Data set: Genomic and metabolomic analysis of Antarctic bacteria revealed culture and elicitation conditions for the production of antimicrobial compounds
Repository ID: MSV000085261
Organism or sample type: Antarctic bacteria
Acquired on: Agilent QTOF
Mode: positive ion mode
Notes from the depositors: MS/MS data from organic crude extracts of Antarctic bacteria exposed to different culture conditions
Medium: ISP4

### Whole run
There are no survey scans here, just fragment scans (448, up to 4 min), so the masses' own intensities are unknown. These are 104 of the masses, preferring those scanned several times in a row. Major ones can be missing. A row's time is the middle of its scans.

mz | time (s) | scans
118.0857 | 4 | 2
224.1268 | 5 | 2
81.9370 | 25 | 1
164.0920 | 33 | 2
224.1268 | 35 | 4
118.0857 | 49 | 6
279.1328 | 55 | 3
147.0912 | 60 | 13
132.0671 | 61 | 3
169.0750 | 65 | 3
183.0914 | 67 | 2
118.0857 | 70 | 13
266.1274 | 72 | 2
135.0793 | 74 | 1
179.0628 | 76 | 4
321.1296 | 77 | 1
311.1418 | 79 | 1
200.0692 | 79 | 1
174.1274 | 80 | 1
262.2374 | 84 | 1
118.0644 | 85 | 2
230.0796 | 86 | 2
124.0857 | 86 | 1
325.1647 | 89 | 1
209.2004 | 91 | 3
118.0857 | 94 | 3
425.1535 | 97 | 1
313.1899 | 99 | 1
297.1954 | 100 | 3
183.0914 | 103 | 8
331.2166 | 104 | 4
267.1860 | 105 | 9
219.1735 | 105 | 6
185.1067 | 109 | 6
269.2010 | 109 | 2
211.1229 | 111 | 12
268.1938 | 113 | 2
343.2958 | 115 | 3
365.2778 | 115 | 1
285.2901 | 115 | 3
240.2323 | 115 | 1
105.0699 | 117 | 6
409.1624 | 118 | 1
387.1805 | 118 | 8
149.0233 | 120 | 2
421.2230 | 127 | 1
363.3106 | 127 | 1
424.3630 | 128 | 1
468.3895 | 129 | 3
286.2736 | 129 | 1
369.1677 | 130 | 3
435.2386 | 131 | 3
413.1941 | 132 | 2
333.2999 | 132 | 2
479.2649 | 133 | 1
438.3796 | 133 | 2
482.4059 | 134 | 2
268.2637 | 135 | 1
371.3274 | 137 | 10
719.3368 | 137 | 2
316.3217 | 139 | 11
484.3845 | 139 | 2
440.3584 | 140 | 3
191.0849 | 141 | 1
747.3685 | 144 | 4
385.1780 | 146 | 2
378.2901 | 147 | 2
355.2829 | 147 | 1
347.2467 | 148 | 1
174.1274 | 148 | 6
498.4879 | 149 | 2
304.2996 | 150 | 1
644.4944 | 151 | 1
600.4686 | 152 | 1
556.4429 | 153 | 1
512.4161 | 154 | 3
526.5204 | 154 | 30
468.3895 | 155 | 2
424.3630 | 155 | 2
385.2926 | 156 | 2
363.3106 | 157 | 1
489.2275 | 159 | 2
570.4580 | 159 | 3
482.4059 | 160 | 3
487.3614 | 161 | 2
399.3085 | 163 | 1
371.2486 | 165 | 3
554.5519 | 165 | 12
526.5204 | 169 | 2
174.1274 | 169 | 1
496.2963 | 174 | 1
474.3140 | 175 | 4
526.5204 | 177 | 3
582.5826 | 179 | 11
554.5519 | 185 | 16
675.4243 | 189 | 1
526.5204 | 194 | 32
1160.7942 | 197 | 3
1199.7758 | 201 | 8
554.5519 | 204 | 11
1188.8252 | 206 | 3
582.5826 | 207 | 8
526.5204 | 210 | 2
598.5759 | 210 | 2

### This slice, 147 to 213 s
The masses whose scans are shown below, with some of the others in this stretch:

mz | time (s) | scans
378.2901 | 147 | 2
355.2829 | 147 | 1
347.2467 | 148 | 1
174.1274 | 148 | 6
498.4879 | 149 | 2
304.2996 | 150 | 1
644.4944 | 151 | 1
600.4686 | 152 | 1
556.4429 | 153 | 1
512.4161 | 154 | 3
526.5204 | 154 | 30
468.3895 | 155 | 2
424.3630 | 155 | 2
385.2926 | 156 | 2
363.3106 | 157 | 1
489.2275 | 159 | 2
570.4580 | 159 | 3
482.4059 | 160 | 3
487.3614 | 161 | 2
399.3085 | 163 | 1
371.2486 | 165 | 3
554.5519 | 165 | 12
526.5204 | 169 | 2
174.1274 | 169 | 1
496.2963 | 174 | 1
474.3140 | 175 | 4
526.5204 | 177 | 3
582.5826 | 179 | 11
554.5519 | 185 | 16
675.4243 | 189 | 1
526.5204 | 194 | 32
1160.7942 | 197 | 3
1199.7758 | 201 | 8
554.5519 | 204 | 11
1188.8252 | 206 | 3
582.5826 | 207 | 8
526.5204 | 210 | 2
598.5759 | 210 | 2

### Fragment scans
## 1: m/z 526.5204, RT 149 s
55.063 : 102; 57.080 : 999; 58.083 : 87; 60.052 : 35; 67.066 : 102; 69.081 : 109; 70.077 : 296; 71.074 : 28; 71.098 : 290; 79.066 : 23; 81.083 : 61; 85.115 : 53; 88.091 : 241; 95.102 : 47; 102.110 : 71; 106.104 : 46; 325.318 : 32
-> The ion is C33H68NO3+. A better scan would help confirm this. Some main peaks are unassigned, so the spectrum may be mixed.

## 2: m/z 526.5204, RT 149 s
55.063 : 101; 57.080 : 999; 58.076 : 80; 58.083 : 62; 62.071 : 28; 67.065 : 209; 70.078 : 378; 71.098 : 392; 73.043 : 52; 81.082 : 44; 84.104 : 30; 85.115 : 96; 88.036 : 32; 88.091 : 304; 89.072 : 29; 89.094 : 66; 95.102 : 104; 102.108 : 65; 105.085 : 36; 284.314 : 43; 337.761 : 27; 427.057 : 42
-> The ion is C33H68NO3+. A better scan would help confirm this. Some main peaks are unassigned, so the spectrum may be mixed.

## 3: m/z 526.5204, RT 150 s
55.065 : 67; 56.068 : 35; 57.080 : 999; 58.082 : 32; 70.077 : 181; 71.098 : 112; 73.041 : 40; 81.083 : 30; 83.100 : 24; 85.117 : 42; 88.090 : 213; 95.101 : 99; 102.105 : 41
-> The ion is C33H68NO3+. A better scan would help confirm this. Some main peaks are unassigned, so the spectrum may be mixed.

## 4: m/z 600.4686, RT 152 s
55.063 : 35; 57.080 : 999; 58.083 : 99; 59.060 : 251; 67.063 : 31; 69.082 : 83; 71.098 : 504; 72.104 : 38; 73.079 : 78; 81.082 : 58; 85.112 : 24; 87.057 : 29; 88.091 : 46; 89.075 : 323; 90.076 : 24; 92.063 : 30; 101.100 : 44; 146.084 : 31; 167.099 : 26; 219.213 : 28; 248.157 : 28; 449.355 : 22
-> The ion is C30H66NO10+. A better scan would help confirm this. Some main peaks are unassigned, so the spectrum may be mixed.

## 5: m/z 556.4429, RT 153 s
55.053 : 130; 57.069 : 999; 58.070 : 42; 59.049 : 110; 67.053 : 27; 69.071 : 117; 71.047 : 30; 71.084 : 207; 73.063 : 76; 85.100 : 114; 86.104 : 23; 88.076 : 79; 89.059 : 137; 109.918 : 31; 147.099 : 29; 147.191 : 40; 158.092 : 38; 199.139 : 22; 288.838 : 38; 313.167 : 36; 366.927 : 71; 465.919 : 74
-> Tentatively Octaethylene glycol monododecyl ether, CCCCCCCCCCCCOCCOCCOCCOCCOCCOCCOCCOCCO or a related isomer (C28H58O9, [M+NH4]+). (p = 0.68). Class: Organooxygen compounds.
Peaks:
  55.053 C4H7+
  57.069 C4H9+
  59.049 C3H7O+
  69.071 C5H9+
  71.084 C5H11+
  73.063 C4H9O+
  85.100 C6H13+
  89.059 C4H9O2+

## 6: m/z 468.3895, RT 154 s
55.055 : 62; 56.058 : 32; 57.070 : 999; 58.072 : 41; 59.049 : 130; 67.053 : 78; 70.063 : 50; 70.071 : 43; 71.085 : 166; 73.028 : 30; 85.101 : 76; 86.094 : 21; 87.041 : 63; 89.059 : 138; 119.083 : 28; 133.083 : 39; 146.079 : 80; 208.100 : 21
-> Tentatively Hexaethylene glycol monododecyl ether, CCCCCCCCCCCCOCCOCCOCCOCCOCCOCCO or a related isomer (C24H50O7, [M+NH4]+). A better scan would help confirm this. (p = 0.50).
Peaks:
  55.055 C4H7+
  57.070 C4H9+
  59.049 C3H7O+
  67.053 C5H7+
  71.085 C5H11+
  85.101 C6H13+

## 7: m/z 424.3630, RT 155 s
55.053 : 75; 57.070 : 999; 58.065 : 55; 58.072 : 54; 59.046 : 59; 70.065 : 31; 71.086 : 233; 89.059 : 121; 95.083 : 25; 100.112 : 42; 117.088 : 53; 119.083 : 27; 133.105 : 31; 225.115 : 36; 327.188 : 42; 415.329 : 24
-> Tentatively Laureth-5, CCCCCCCCCCCCOCCOCCOCCOCCOCCO or a related isomer (C22H46O6, [M+NH4]+). (p = 0.53).
Peaks:
  55.053 C4H7+
  57.070 C4H9+
  71.086 C5H11+

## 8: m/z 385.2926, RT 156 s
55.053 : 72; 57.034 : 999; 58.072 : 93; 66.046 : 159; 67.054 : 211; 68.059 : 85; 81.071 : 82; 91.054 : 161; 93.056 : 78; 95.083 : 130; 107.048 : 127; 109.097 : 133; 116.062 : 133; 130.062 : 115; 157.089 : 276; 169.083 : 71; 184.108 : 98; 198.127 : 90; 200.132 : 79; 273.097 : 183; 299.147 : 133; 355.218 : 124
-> Tentatively 3,6,9,12-Tetraoxatetracosan-1-ol, CCCCCCCCCCCCOCCOCCOCCOCCO or a related isomer (C20H42O5, [M+Na]+). This ion alone may not settle the call. (p = 0.65).
Peaks:
  55.053 C4H7+
  57.034 C3H5O+
  67.054 C5H7+
  91.054 C7H7+
  169.083 C7H14NaO3+

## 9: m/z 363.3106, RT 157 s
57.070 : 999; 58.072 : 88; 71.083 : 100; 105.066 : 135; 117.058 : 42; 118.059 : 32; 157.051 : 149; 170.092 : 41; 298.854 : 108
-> Elutes with scan 8, and together they fit one molecule, C20H42O5, as [M+Na]+ there and [M+H]+ here. Tentatively 3,6,9,12-Tetraoxatetracosan-1-ol, CCCCCCCCCCCCOCCOCCOCCOCCO or a related isomer (C20H42O5, [M+H]+). A better scan would help confirm this. (p = 0.67).
Peaks:
  57.070 C4H9+
Ranked candidates for C20H42O5 [M+H]+:
  3,6,9,12-Tetraoxatetracosan-1-ol, CCCCCCCCCCCCOCCOCCOCCOCCO (38%)
  something else (62%)

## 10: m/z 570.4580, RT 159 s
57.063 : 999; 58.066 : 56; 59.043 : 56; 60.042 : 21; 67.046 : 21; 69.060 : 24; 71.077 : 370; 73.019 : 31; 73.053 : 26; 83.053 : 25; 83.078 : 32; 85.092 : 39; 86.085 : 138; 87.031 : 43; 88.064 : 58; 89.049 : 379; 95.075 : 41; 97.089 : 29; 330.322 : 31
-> The ion is C29H64NO9+. A better scan would help confirm this. Some main peaks are unassigned, so the spectrum may be mixed.

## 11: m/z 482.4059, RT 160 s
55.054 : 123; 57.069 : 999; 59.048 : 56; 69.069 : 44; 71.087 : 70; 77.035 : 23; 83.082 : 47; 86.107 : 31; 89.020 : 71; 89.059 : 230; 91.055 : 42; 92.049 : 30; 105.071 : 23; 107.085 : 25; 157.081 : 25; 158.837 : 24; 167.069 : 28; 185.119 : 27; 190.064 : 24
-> Likely formula C25H52O7 ([M+NH4]+, ion C25H56NO7+). (p = 0.88). Class: Organooxygen compounds.
Peaks:
  55.054 C4H7+
  57.069 C4H9+
  59.048 C3H7O+
  69.069 C5H9+
  71.087 C5H11+
  91.055 C7H7+
Ranked candidates for C25H52O7 [M+NH4]+:
  CCCCCCCCCCCCCOCCOCCOCCOCCOCCOCCO (7%)
  CC(C)CCCCCCCCCCOCCOCCOCCOCCOCCOCCO (5%)
  CCCCCCCOCCOCCOCCOCCOCCOCCOCCCCCC (3%)
  something else (85%)

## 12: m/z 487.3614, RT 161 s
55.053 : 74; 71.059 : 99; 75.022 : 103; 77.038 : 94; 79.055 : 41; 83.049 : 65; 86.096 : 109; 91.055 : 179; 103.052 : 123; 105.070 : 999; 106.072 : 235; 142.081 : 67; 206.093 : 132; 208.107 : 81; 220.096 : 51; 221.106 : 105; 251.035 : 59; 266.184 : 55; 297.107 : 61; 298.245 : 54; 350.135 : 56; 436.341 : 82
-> Elutes with scan 11, and the two masses fit one molecule, C25H52O7, as [M+NH4]+ there and [M+Na]+ here. Without that clue: Low-mass fragments fit 105.070 C8H9+, 91.055 C7H7+, 86.096 C5H12N+, 71.059 C3H7N2+, 55.053 C4H7+. Formula: undetermined. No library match.

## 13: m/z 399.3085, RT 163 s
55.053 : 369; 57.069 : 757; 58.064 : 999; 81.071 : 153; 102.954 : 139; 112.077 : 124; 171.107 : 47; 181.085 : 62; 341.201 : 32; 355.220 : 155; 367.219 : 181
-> Low-mass fragments fit 112.077 C6H10NO+, 58.064 C3H8N+, 57.069 C4H9+, 55.053 C4H7+. Formula: undetermined. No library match.

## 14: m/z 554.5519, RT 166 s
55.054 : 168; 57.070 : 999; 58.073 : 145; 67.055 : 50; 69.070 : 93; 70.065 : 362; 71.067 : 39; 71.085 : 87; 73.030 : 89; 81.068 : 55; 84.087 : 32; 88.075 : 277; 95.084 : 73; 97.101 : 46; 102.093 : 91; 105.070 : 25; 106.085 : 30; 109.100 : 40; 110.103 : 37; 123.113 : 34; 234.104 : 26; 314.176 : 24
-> Tentative composition C35H72NO3+. (p = 0.88).
Peaks:
  55.054 C4H7+
  57.070 C4H9+
  67.055 C5H7+
  69.070 C5H9+
  71.085 C5H11+
  73.030 C3H5O2+
  81.068 C6H9+
  95.084 C7H11+
  97.101 C7H13+

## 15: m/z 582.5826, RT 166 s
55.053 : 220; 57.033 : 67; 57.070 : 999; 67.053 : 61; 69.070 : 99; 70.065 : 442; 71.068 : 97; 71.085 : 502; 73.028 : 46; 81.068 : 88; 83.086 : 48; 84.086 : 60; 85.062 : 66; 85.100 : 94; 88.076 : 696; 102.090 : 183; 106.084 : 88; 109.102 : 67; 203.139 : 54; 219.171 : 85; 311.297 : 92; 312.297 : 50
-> Tentative formulas, best first: C37H76NO3+, score 0.56. If right, neutral C37H75NO3, [M+H]+. If C37H76NO3+: assigned product ions: 109.102 C8H13+, 102.090 C5H12NO+, 88.076 C4H10NO+, 85.100 C6H13+, 83.086 C6H11+, 81.068 C6H9+, 73.028 C3H5O2+, 71.085 C5H11+, 70.065 C4H8N+, 69.070 C5H9+, 67.053 C5H7+, 57.070 C4H9+, 57.033 C3H5O+, 55.053 C4H7+. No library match.

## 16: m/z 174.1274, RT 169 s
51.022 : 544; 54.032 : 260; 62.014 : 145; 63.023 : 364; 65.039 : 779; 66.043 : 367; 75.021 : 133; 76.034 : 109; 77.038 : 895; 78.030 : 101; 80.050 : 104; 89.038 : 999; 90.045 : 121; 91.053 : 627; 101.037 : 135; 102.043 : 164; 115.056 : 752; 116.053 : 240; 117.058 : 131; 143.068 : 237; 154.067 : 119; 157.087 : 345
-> [M+H]+ of C12H15N; best candidate, uncertain: 2,2,4-Trimethyl-1,2-dihydroquinoline, CC1=CC(C)(C)Nc2ccccc21. (p = 0.54).
Peaks:
  51.022 C4H3+
  63.023 C5H3+
  65.039 C5H5+
  77.038 C6H5+
  80.050 C5H6N+
  89.038 C7H5+
  91.053 C7H7+
  101.037 C8H5+
Ranked candidates for C12H15N [M+H]+:
  2,2,4-Trimethyl-1,2-dihydroquinoline, CC1=CC(C)(C)Nc2ccccc21 (54%)
  something else (46%)

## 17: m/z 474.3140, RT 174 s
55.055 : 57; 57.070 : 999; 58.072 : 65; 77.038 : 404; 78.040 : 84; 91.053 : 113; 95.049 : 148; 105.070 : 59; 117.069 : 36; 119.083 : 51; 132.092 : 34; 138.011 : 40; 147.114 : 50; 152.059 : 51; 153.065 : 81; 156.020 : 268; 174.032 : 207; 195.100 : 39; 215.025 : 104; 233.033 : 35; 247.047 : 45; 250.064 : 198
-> Tentative composition C28H45NO3P+. (p = 0.79).
Peaks:
  55.055 C4H7+
  57.070 C4H9+
  77.038 C6H5+
  91.053 C7H7+
  105.070 C8H9+
Ranked candidates for C28H44NO3P [M+H]+:
  CC(C)(C)c1ccc(OP(N)(=O)Oc2ccc(C(C)(C)C)cc2C(C)(C)C)c(C(C)(C)C)c1 (in silico) (15%)
  something else (85%)

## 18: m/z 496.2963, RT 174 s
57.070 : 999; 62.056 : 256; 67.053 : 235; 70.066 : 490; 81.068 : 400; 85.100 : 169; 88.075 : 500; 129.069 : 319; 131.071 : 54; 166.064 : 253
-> Tentative composition C28H44NNaO3P+. This ion alone may not settle the call. (p = 0.77).
Peaks:
  57.070 C4H9+
  70.066 C4H8N+
  85.100 C6H13+
  129.069 C10H9+
  166.064 C12H8N+

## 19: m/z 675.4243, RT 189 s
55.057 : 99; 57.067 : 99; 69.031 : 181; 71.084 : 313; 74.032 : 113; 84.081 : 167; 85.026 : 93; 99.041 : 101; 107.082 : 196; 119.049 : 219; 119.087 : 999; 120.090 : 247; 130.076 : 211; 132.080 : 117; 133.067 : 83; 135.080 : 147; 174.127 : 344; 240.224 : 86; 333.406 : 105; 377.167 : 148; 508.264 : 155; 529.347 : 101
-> Low-mass fragments fit 84.081 C5H10N+, 71.084 C5H11+. Formula: undetermined. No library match.

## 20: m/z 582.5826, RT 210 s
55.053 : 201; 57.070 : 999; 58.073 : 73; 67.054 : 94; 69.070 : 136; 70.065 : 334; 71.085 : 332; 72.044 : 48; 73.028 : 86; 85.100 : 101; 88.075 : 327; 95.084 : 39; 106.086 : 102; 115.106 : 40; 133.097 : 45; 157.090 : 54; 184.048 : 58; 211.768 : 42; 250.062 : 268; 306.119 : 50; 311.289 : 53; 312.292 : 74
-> Low-mass fragments fit 106.086 C4H12NO2+, 88.075 C4H10NO+, 85.100 C6H13+, 73.028 C3H5O2+, 71.085 C5H11+, 70.065 C4H8N+, 69.070 C5H9+, 67.054 C5H7+, 57.070 C4H9+, 55.053 C4H7+. Tentative formulas, best first: C37H76NO3+, score 0.49. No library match.

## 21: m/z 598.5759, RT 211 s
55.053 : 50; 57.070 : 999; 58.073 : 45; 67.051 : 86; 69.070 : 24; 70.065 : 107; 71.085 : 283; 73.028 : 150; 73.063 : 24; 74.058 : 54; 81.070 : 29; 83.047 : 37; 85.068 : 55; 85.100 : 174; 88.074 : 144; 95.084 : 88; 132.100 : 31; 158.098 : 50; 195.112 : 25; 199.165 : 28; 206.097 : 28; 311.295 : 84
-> Tentative composition C37H76NO4+. (p = 0.65).
Peaks:
  55.053 C4H7+
  57.070 C4H9+
  71.085 C5H11+
  73.028 C3H5O2+
  85.100 C6H13+
  95.084 C7H11+
  311.295 C20H39O2+

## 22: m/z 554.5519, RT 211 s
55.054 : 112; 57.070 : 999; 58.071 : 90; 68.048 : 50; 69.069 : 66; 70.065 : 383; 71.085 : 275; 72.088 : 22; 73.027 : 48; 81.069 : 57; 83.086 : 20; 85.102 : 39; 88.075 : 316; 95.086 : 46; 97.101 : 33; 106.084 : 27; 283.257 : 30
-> Tentative composition C35H72NO3+. (p = 0.88).
Peaks:
  55.054 C4H7+
  57.070 C4H9+
  69.069 C5H9+
  71.085 C5H11+
  73.027 C3H5O2+
  81.069 C6H9+
  95.086 C7H11+

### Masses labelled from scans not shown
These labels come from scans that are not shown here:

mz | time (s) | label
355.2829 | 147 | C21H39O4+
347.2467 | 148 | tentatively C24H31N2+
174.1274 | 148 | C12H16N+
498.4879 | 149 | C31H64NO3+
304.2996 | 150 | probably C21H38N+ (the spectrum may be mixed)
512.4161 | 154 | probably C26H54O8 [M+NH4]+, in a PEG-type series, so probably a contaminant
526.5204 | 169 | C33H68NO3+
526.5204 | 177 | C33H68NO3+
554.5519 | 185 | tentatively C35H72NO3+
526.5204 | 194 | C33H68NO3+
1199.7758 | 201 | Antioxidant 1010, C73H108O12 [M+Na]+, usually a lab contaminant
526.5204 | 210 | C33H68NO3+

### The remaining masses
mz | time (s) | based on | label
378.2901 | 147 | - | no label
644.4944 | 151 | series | likely a PEG-type polymer or detergent, in a series with steps of C2H4O
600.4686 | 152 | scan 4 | probably C30H66NO10+ (the spectrum may be mixed), in a PEG-type series, so probably a contaminant
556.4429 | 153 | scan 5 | tentatively Octaethylene glycol monododecyl ether or an isomer, C28H58O9 [M+NH4]+, usually a lab contaminant
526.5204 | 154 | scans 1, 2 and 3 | probably C33H68NO3+ (the spectrum may be mixed)
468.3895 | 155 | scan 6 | tentatively Hexaethylene glycol monododecyl ether or an isomer, C24H50O7 [M+NH4]+, usually a lab contaminant
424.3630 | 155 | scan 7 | tentatively Laureth-5 or an isomer, C22H46O6 [M+NH4]+, usually a lab contaminant
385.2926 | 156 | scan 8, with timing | probably [M+Na]+ of the molecule that gives 363.3106 (tentatively 3,6,9,12-Tetraoxatetracosan-1-ol or an isomer), usually a lab contaminant
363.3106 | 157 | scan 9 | tentatively 3,6,9,12-Tetraoxatetracosan-1-ol or an isomer, C20H42O5 [M+H]+, usually a lab contaminant
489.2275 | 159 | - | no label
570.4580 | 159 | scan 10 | probably C29H64NO9+ (the spectrum may be mixed)
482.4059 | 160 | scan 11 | probably C25H52O7 [M+NH4]+
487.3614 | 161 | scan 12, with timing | probably [M+Na]+ of the molecule that gives 482.4059 (C25H52O7)
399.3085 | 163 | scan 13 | no label
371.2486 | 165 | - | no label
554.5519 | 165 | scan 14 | tentatively C35H72NO3+
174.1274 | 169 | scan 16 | tentatively 2,2,4-Trimethyl-1,2-dihydroquinoline, C12H15N [M+H]+, usually a lab contaminant
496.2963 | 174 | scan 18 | tentatively C28H44NNaO3P+
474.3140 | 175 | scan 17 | tentatively C28H45NO3P+
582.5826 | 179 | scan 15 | no label
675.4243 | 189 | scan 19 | no label
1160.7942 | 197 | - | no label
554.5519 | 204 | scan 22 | tentatively C35H72NO3+
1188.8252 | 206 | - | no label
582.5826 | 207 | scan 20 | no label
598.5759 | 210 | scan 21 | tentatively C37H76NO4+

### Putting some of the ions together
- At 157 s, 2 masses probably come from one molecule, tentatively 3,6,9,12-Tetraoxatetracosan-1-ol or an isomer (C20H42O5), usually a lab contaminant: 363.3106 [M+H]+ and 385.2926 [M+Na]+.
- At 160 s, 2 masses probably come from one molecule, C25H52O7: 482.4059 [M+NH4]+ and 487.3614 [M+Na]+.